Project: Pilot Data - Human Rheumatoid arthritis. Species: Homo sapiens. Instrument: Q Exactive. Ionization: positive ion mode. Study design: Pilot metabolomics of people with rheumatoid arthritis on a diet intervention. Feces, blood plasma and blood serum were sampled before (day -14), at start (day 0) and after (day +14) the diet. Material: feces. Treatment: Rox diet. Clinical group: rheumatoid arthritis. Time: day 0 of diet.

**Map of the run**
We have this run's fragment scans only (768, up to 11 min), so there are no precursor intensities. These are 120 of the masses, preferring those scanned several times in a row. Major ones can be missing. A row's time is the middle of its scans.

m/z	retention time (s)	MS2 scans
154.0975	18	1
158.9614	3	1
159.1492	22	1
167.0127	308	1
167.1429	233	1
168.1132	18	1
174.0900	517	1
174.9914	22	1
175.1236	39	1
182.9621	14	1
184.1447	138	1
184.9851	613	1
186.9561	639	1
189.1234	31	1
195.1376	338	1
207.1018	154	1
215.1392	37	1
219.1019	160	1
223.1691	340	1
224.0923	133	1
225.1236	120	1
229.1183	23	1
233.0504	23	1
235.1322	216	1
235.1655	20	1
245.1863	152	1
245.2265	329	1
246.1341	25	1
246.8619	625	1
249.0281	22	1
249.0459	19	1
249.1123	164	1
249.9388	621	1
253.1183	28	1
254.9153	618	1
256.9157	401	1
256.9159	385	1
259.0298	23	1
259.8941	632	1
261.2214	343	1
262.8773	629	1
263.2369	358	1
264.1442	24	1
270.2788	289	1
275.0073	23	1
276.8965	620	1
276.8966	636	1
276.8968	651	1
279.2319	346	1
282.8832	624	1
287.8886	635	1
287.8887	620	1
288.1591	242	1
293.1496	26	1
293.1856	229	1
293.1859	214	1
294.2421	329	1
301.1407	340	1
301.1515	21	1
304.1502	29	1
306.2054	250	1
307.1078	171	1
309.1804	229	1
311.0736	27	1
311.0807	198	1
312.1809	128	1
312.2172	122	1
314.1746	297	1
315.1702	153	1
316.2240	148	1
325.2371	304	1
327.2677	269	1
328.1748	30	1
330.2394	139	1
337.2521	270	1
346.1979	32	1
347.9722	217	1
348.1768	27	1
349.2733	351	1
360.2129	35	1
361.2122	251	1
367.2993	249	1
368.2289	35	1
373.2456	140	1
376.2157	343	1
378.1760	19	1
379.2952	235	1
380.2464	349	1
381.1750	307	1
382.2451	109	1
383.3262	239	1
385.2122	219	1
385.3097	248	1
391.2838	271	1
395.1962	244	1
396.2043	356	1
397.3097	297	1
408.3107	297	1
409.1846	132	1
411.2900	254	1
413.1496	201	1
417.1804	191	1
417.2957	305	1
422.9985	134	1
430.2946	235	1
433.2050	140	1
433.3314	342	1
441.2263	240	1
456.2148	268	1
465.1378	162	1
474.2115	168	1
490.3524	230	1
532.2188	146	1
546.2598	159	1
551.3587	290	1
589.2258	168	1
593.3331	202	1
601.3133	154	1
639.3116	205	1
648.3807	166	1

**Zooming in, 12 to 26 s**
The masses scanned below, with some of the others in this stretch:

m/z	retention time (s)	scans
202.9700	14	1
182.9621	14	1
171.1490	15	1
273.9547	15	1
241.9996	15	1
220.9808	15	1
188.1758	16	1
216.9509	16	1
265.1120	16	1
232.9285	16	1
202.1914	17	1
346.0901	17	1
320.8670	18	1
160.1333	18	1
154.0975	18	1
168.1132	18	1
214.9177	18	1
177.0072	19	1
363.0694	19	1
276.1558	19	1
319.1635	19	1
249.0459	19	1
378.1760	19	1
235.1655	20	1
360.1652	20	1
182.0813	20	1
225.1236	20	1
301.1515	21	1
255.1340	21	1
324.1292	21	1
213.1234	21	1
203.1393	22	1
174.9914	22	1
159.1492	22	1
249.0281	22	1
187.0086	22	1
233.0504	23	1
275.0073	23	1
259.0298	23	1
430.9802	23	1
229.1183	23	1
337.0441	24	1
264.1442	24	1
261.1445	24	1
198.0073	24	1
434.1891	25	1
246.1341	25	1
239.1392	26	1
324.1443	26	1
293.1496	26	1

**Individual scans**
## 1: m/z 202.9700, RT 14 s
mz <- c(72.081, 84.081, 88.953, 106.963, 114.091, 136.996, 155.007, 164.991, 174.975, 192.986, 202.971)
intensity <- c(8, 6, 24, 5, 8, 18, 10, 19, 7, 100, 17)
Formula: undetermined. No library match.

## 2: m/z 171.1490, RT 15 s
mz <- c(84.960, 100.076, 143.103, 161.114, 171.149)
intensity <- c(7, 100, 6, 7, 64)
The ion is C9H19N2O+. This scan alone may not settle the call. (p = 0.98).
Peak formulas, by exact mass:
171.149 C9H19N2O+ (precursor)
100.076 C5H10NO+ (loss of C4H9N)

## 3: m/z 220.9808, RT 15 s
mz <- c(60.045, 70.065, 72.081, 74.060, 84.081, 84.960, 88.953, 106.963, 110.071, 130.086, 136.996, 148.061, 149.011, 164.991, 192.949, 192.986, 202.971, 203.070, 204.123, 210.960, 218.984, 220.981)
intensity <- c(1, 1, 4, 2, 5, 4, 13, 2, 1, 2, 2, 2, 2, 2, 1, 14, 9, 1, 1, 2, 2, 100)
Mass differences fit H2O to 202.971, CO to 192.986, C2H4 to 192.949. Formula: undetermined. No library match.

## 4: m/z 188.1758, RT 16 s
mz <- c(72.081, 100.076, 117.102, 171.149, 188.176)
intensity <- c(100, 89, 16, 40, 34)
Neutral formula C9H21N3O ([M+H]+); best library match N1-Acetylspermidine, SMILES CC(=O)NCCCNCCCCN. Compound class: Organic acids and derivatives > Carboximidic acids and derivatives.
Peak formulas, by exact mass:
188.176 C9H22N3O+ (precursor)
171.149 C9H19N2O+ (loss of NH3)
117.102 C5H13N2O+ (piece *NCCCNC(C)=O)
100.076 C5H10NO+ (piece *CCCNC(C)=O)
72.081 C4H10N+ (piece *CCCCN)

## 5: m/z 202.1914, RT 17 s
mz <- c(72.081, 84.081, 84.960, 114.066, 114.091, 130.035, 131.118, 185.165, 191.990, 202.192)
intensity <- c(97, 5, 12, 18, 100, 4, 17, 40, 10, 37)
Likely formula C10H23N3O ([M+H]+, ion C10H24N3O+). (p = 0.96).
Ranked candidates for C10H23N3O [M+H]+:
N-[4-(4-aminobutylamino)butyl]acetamide, CC(=O)NCCCCNCCCCN (0.19)
N-[3-(4-aminobutylamino)propyl]propanamide, CCC(=O)NCCCNCCCCN (in silico) (0.09)
other (0.72)
Peak formulas, by exact mass:
202.192 C10H24N3O+ (precursor)
185.165 C10H21N2O+ (loss of NH3)
131.118 C6H15N2O+ (loss of C4H9N)
114.091 C6H12NO+ (loss of C4H12N2)
84.081 C5H10N+
72.081 C4H10N+

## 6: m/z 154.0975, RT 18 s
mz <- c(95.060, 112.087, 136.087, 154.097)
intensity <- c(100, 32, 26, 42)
Likely N-Acetylhistamine, CC(=O)NCCc1c[nH]cn1 (C7H11N3O, [M+H]+). (p = 0.88).
Ranked candidates for C7H11N3O [M+H]+:
N-Acetylhistamine, CC(=O)NCCc1c[nH]cn1 (0.88)
other (0.12)
Peak formulas, by exact mass:
154.097 C7H12N3O+ (precursor)
136.087 C7H10N3+ (loss of H2O)
112.087 C5H10N3+ (loss of C2H2O)
95.060 C5H7N2+ (piece *CCc1c[nH]cn1)

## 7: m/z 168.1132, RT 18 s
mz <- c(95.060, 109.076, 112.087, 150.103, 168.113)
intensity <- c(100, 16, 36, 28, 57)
Likely formula C8H13N3O ([M+H]+, ion C8H14N3O+). (p = 0.97). Class: Azoles.
Ranked candidates for C8H13N3O [M+H]+:
N-[2-(1H-imidazol-5-yl)ethyl]propanamide, CCC(=O)NCCc1cnc[nH]1 (in silico) (0.09)
CC(=O)N(C)CCc1c[nH]cn1 (in silico) (0.04)
other (0.87)
Peak formulas, by exact mass:
168.113 C8H14N3O+ (precursor)
150.103 C8H12N3+ (loss of H2O)
112.087 C5H10N3+ (loss of C3H4O)
109.076 C6H9N2+ (loss of C2H5NO)
95.060 C5H7N2+ (loss of C3H7NO)

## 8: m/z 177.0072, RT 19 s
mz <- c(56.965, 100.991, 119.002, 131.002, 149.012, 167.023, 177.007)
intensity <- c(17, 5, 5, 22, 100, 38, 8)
Probably not a sample metabolite as such: calcium adduct ion, CaC4H9O5+. (p = 0.97)

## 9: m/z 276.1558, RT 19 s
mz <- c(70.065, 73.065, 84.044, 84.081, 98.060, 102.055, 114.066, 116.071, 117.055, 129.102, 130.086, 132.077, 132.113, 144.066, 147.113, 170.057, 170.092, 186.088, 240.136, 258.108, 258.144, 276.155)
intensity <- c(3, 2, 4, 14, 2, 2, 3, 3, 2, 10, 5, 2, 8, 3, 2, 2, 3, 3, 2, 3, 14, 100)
C11H22N3O5+ fits the precursor's mass; [M+H]+ of C11H21N3O5. Structure not assigned.
Peak formulas, by exact mass:
276.155 C11H22N3O5+ (precursor)
258.144 C11H20N3O4+ (loss of H2O)
186.088 C7H12N3O3+ (loss of C4H10O2)
170.092 C7H12N3O2+
170.057 C8H10O4+•
147.113 C6H15N2O2+
144.066 C6H10NO3+
132.113 C5H14N3O+
132.077 C4H10N3O2+
130.086 C6H12NO2+
129.102 C6H13N2O+
117.055 C5H9O3+
116.071 C5H10NO2+
114.066 C4H8N3O+
102.055 C4H8NO2+
98.060 C5H8NO+
84.081 C5H10N+
84.044 C4H6NO+
73.065 C4H9O+
70.065 C4H8N+

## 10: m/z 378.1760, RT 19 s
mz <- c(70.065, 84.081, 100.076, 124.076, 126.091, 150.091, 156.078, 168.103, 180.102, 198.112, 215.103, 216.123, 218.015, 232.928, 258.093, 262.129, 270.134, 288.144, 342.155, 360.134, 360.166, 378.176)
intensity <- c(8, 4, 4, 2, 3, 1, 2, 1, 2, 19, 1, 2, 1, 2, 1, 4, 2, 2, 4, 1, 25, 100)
Level 4: C16H27NO9 | [M+H]+.
Peak formulas, by exact mass:
378.176 C16H28NO9+ (precursor)
360.166 C16H26NO8+ (loss of H2O)
342.155 C16H24NO7+ (loss of 2 H2O)
288.144 C13H22NO6+ (loss of C3H6O3)
270.134 C13H20NO5+
262.129 C11H20NO6+
216.123 C10H18NO4+
198.112 C10H16NO3+
180.102 C10H14NO2+
168.103 C9H14NO2+
150.091 C9H12NO+
126.091 C7H12NO+
124.076 C7H10NO+
100.076 C5H10NO+
84.081 C5H10N+
70.065 C4H8N+

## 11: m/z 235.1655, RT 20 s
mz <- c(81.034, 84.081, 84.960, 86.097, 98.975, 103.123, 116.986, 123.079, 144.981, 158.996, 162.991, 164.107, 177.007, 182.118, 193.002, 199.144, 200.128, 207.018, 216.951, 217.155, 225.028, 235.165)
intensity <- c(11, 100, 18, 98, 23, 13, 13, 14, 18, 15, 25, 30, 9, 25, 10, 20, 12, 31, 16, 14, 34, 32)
Likely formula C10H22N2O4 ([M+H]+, ion C10H23N2O4+). (p = 0.92).
Ranked candidates for C10H22N2O4 [M+H]+:
1-(5-aminopentylamino)-3,4,5-trihydroxypentan-2-one, NCCCCCNCC(=O)C(O)C(O)CO (0.30)
other (0.70)
Peak formulas, by exact mass:
235.165 C10H23N2O4+ (precursor)
217.155 C10H21N2O3+ (loss of H2O)
200.128 C10H18NO3+ (loss of H2O + NH3)
199.144 C10H19N2O2+ (loss of 2 H2O)
182.118 C10H16NO2+ (loss of 2 H2O + NH3)
164.107 C10H14NO+
103.123 C5H15N2+
86.097 C5H12N+
84.081 C5H10N+
81.034 C5H5O+

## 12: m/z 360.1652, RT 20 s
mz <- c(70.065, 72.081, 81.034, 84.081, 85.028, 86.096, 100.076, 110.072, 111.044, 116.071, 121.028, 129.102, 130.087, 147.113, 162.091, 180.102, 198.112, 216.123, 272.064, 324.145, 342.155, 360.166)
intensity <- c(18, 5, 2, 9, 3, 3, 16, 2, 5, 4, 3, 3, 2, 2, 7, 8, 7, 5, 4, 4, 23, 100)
Appears at about the same time as scan 10, and together they fit one molecule, C16H27NO9, as [M+H]+ there and [M+H-H2O]+ here. So this ion is probably C16H26NO8+.
Peak formulas, by exact mass:
360.166 C16H26NO8+ (precursor)
342.155 C16H24NO7+ (loss of H2O)
324.145 C16H22NO6+ (loss of 2 H2O)
216.123 C10H18NO4+
198.112 C10H16NO3+
180.102 C10H14NO2+
162.091 C10H12NO+
130.087 C6H12NO2+
121.028 C7H5O2+
116.071 C5H10NO2+
111.044 C6H7O2+
100.076 C5H10NO+
86.096 C5H12N+
85.028 C4H5O2+
84.081 C5H10N+
81.034 C5H5O+
72.081 C4H10N+
70.065 C4H8N+

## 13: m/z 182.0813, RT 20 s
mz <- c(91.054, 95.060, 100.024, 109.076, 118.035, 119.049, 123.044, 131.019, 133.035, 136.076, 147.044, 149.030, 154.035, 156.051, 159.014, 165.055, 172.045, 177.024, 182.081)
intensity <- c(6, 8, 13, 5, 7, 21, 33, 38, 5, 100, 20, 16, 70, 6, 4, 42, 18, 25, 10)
Likely Tyrosine, NC(Cc1ccc(O)cc1)C(=O)O (C9H11NO3, [M+H]+). (p = 0.81). Class: Carboxylic acids and derivatives.
Ranked candidates for C9H11NO3 [M+H]+:
Tyrosine, NC(Cc1ccc(O)cc1)C(=O)O (0.81)
other (0.19)
Peak formulas, by exact mass:
182.081 C9H12NO3+ (precursor)
165.055 C9H9O3+ (loss of NH3)
147.044 C9H7O2+ (loss of H2O + NH3)
136.076 C8H10NO+ tyrosine immonium
123.044 C7H7O2+ (loss of C2H5NO)
119.049 C8H7O+ (loss of CH5NO2)
91.054 C7H7+ benzyl/tropylium

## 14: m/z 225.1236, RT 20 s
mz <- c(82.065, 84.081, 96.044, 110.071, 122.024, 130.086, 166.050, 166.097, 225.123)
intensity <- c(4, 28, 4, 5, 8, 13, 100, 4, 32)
Likely formula C11H16N2O3 ([M+H]+, ion C11H17N2O3+). (p = 0.77).
Peak formulas, by exact mass:
225.123 C11H17N2O3+ (precursor)
166.050 C8H8NO3+ (loss of C3H9N)
130.086 C6H12NO2+ (loss of C5H5NO)
122.024 C6H4NO2+
96.044 C5H6NO+
84.081 C5H10N+
82.065 C5H8N+

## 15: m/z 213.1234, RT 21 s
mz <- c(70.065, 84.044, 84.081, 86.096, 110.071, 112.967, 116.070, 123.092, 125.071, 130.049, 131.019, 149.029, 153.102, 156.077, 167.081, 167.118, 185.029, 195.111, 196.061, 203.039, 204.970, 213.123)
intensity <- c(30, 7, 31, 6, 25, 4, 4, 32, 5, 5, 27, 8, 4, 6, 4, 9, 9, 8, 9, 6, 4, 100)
[M+H]+ of C10H16N2O3; a weak lead is Pro-Pro, O=C(O)C1CCCN1C(=O)C1CCCN1 or something close to it. (p = 0.53). Class: Carboxylic acids and derivatives.
Peak formulas, by exact mass:
213.123 C10H17N2O3+ (precursor)
167.118 C9H15N2O+ (loss of CH2O2)
167.081 C8H11N2O2+ (loss of C2H6O)
153.102 C8H13N2O+ (loss of C2H4O2)
130.049 C5H8NO3+ (loss of C5H9N)
125.071 C6H9N2O+ (loss of C4H8O2)
123.092 C7H11N2+ (loss of C3H6O3)
116.070 C5H10NO2+ (loss of C5H7NO)
86.096 C5H12N+
84.081 C5H10N+
84.044 C4H6NO+
70.065 C4H8N+

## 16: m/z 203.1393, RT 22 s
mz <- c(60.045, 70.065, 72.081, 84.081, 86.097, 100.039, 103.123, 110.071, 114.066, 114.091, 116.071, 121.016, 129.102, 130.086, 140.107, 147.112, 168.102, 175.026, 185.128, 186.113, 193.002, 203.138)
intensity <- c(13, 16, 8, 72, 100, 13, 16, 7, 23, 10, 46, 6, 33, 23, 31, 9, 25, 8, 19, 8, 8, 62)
Likely formula C9H18N2O3 ([M+H]+, ion C9H19N2O3+). (p = 0.79).
Peak formulas, by exact mass:
203.138 C9H19N2O3+ (precursor)
186.113 C9H16NO3+ (loss of NH3)
185.128 C9H17N2O2+ (loss of H2O)
168.102 C9H14NO2+ (loss of H2O + NH3)
147.112 C6H15N2O2+ (loss of C3H4O)
140.107 C8H14NO+ (loss of CH5NO2)
130.086 C6H12NO2+ (loss of C3H7NO)
129.102 C6H13N2O+ (loss of C3H6O2)
116.071 C5H10NO2+ (loss of C4H9NO)
114.091 C6H12NO+ (loss of C3H7NO2)
103.123 C5H15N2+
100.039 C4H6NO2+
86.097 C5H12N+
84.081 C5H10N+
72.081 C4H10N+
70.065 C4H8N+
60.045 C2H6NO+

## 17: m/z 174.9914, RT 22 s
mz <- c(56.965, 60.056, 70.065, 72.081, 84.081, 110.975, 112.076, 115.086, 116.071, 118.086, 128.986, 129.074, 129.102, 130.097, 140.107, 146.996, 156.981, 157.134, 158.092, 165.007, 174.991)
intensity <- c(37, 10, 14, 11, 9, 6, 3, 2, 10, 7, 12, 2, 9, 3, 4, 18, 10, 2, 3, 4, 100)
Probably not a sample metabolite as such: calcium adduct ion, CaC4H7O5+. (p = 0.52)

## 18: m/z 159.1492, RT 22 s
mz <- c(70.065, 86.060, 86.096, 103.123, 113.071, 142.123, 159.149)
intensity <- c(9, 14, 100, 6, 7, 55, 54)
[M+H]+ of C3:0 Cadaverine (C8H18N2O); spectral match. C(CCCCN)NC(=O)CC.
Peak formulas, by exact mass:
159.149 C8H19N2O+ (precursor)
142.123 C8H16NO+ (loss of NH3)
103.123 C5H15N2+ (piece *NCCCCCN)
86.096 C5H12N+ (piece *CCCCCN)
86.060 C4H8NO+ (piece *CNC(=O)CC)

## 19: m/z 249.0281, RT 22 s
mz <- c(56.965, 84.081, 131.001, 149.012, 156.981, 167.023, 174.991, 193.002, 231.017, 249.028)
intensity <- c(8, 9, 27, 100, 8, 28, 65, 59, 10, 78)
Likely metal adduct ion. (p = 0.68)

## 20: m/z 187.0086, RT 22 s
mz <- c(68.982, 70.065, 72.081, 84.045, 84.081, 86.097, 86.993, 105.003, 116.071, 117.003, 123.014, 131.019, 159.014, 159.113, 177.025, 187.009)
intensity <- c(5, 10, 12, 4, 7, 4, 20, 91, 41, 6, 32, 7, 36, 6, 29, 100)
Mass differences fit CO to 159.014. Formula: undetermined. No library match.

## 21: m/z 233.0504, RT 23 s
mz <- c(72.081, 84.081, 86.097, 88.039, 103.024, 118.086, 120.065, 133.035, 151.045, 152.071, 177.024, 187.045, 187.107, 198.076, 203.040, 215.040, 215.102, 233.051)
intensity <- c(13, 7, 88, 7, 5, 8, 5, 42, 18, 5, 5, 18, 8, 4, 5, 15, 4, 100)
Mass differences fit H2O to 215.040, CH2O2 to 187.045. Formula: undetermined. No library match.

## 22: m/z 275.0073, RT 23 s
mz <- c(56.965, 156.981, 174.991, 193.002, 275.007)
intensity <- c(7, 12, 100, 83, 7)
Likely metal adduct ion. (p = 0.89)

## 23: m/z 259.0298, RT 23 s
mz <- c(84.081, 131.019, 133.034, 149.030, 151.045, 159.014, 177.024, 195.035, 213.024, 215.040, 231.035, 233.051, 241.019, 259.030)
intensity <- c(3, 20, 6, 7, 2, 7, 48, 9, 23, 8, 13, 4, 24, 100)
Mass differences fit H2O to 241.019, CO to 231.035, CO2 to 215.040, CH2O2 to 213.024. Ranked ion formulas (unconfirmed): C10H12ClN2O2S+ 0.87; C9H12N2O3PS+ 0.12. If right, neutral C10H11ClN2O2S, [M+H]+. Under C10H12ClN2O2S+: fragments: 241.019 C10H10ClN2OS+, 231.035 C9H12ClN2OS+, 215.040 C9H12ClN2S+, 213.024 C9H10ClN2S+, 177.024 C6H10ClN2S+, 84.081 C5H10N+. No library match.

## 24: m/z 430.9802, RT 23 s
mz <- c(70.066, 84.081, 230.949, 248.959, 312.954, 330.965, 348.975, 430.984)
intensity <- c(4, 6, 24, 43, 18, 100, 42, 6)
Likely inorganic or metal-containing ion. (p = 0.80)

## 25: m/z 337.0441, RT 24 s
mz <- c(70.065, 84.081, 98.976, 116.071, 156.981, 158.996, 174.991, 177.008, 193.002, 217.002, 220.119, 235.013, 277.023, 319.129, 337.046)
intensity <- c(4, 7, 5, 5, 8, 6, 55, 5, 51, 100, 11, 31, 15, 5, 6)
Likely metal adduct ion. (p = 0.84)

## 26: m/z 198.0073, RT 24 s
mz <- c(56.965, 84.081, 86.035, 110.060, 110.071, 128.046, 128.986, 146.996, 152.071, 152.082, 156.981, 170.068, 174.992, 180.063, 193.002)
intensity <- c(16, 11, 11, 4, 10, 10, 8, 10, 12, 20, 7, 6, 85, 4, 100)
Likely metal adduct ion. (p = 0.59)

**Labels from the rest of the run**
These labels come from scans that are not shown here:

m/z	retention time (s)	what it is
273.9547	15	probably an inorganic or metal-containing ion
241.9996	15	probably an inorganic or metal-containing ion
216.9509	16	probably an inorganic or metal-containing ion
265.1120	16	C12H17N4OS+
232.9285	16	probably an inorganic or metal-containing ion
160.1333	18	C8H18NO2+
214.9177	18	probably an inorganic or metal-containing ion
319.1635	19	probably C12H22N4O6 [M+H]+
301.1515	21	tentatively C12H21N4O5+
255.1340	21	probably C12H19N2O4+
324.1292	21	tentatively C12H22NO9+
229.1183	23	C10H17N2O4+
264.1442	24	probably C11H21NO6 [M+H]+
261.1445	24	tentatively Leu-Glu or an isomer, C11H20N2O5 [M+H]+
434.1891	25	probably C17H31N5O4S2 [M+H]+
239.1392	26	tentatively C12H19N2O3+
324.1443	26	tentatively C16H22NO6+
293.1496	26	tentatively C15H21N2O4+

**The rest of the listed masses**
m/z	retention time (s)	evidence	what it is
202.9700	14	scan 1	no label
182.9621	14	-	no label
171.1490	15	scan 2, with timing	probably [M+H-NH3]+ of the molecule that gives 188.1758 (putatively N1-Acetylspermidine)
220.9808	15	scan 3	no label
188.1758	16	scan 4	putatively N1-Acetylspermidine, C9H21N3O [M+H]+
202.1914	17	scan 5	probably C10H23N3O [M+H]+
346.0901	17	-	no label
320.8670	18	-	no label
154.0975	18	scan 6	likely N-Acetylhistamine, C7H11N3O [M+H]+
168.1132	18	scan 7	probably C8H13N3O [M+H]+
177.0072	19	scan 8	probably a calcium adduct ion
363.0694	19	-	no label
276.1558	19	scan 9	probably C11H21N3O5 [M+H]+
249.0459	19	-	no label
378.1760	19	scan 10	probably C16H27NO9 [M+H]+
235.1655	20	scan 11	probably C10H22N2O4 [M+H]+
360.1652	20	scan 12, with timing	probably [M+H-H2O]+ of the molecule that gives 378.1760 (C16H27NO9)
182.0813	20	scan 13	likely Tyrosine, C9H11NO3 [M+H]+
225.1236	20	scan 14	probably C11H16N2O3 [M+H]+
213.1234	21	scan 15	tentatively Pro-Pro or an isomer, C10H16N2O3 [M+H]+
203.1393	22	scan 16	probably C9H18N2O3 [M+H]+
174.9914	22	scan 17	probably a calcium adduct ion
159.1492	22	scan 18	putatively C3:0 Cadaverine, C8H18N2O [M+H]+
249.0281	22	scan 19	probably a metal adduct ion
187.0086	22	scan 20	no label
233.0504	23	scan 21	no label
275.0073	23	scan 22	probably a metal adduct ion
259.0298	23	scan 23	no label
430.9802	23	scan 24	probably an inorganic or metal-containing ion
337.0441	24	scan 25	probably a metal adduct ion
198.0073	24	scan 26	probably a metal adduct ion
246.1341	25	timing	probably [M+H-H2O]+ of the molecule that gives 264.1442 (C11H21NO6)

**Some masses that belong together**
- At 16 s, 2 masses probably come from one molecule, putatively N1-Acetylspermidine (C9H21N3O): 188.1758 [M+H]+ and 171.1490 [M+H-NH3]+.
- At 19 s, 2 masses probably come from one molecule, C16H27NO9: 378.1760 [M+H]+ and 360.1652 [M+H-H2O]+.
- At 24 s, 2 masses probably come from one molecule, C11H21NO6: 264.1442 [M+H]+ and 246.1341 [M+H-H2O]+.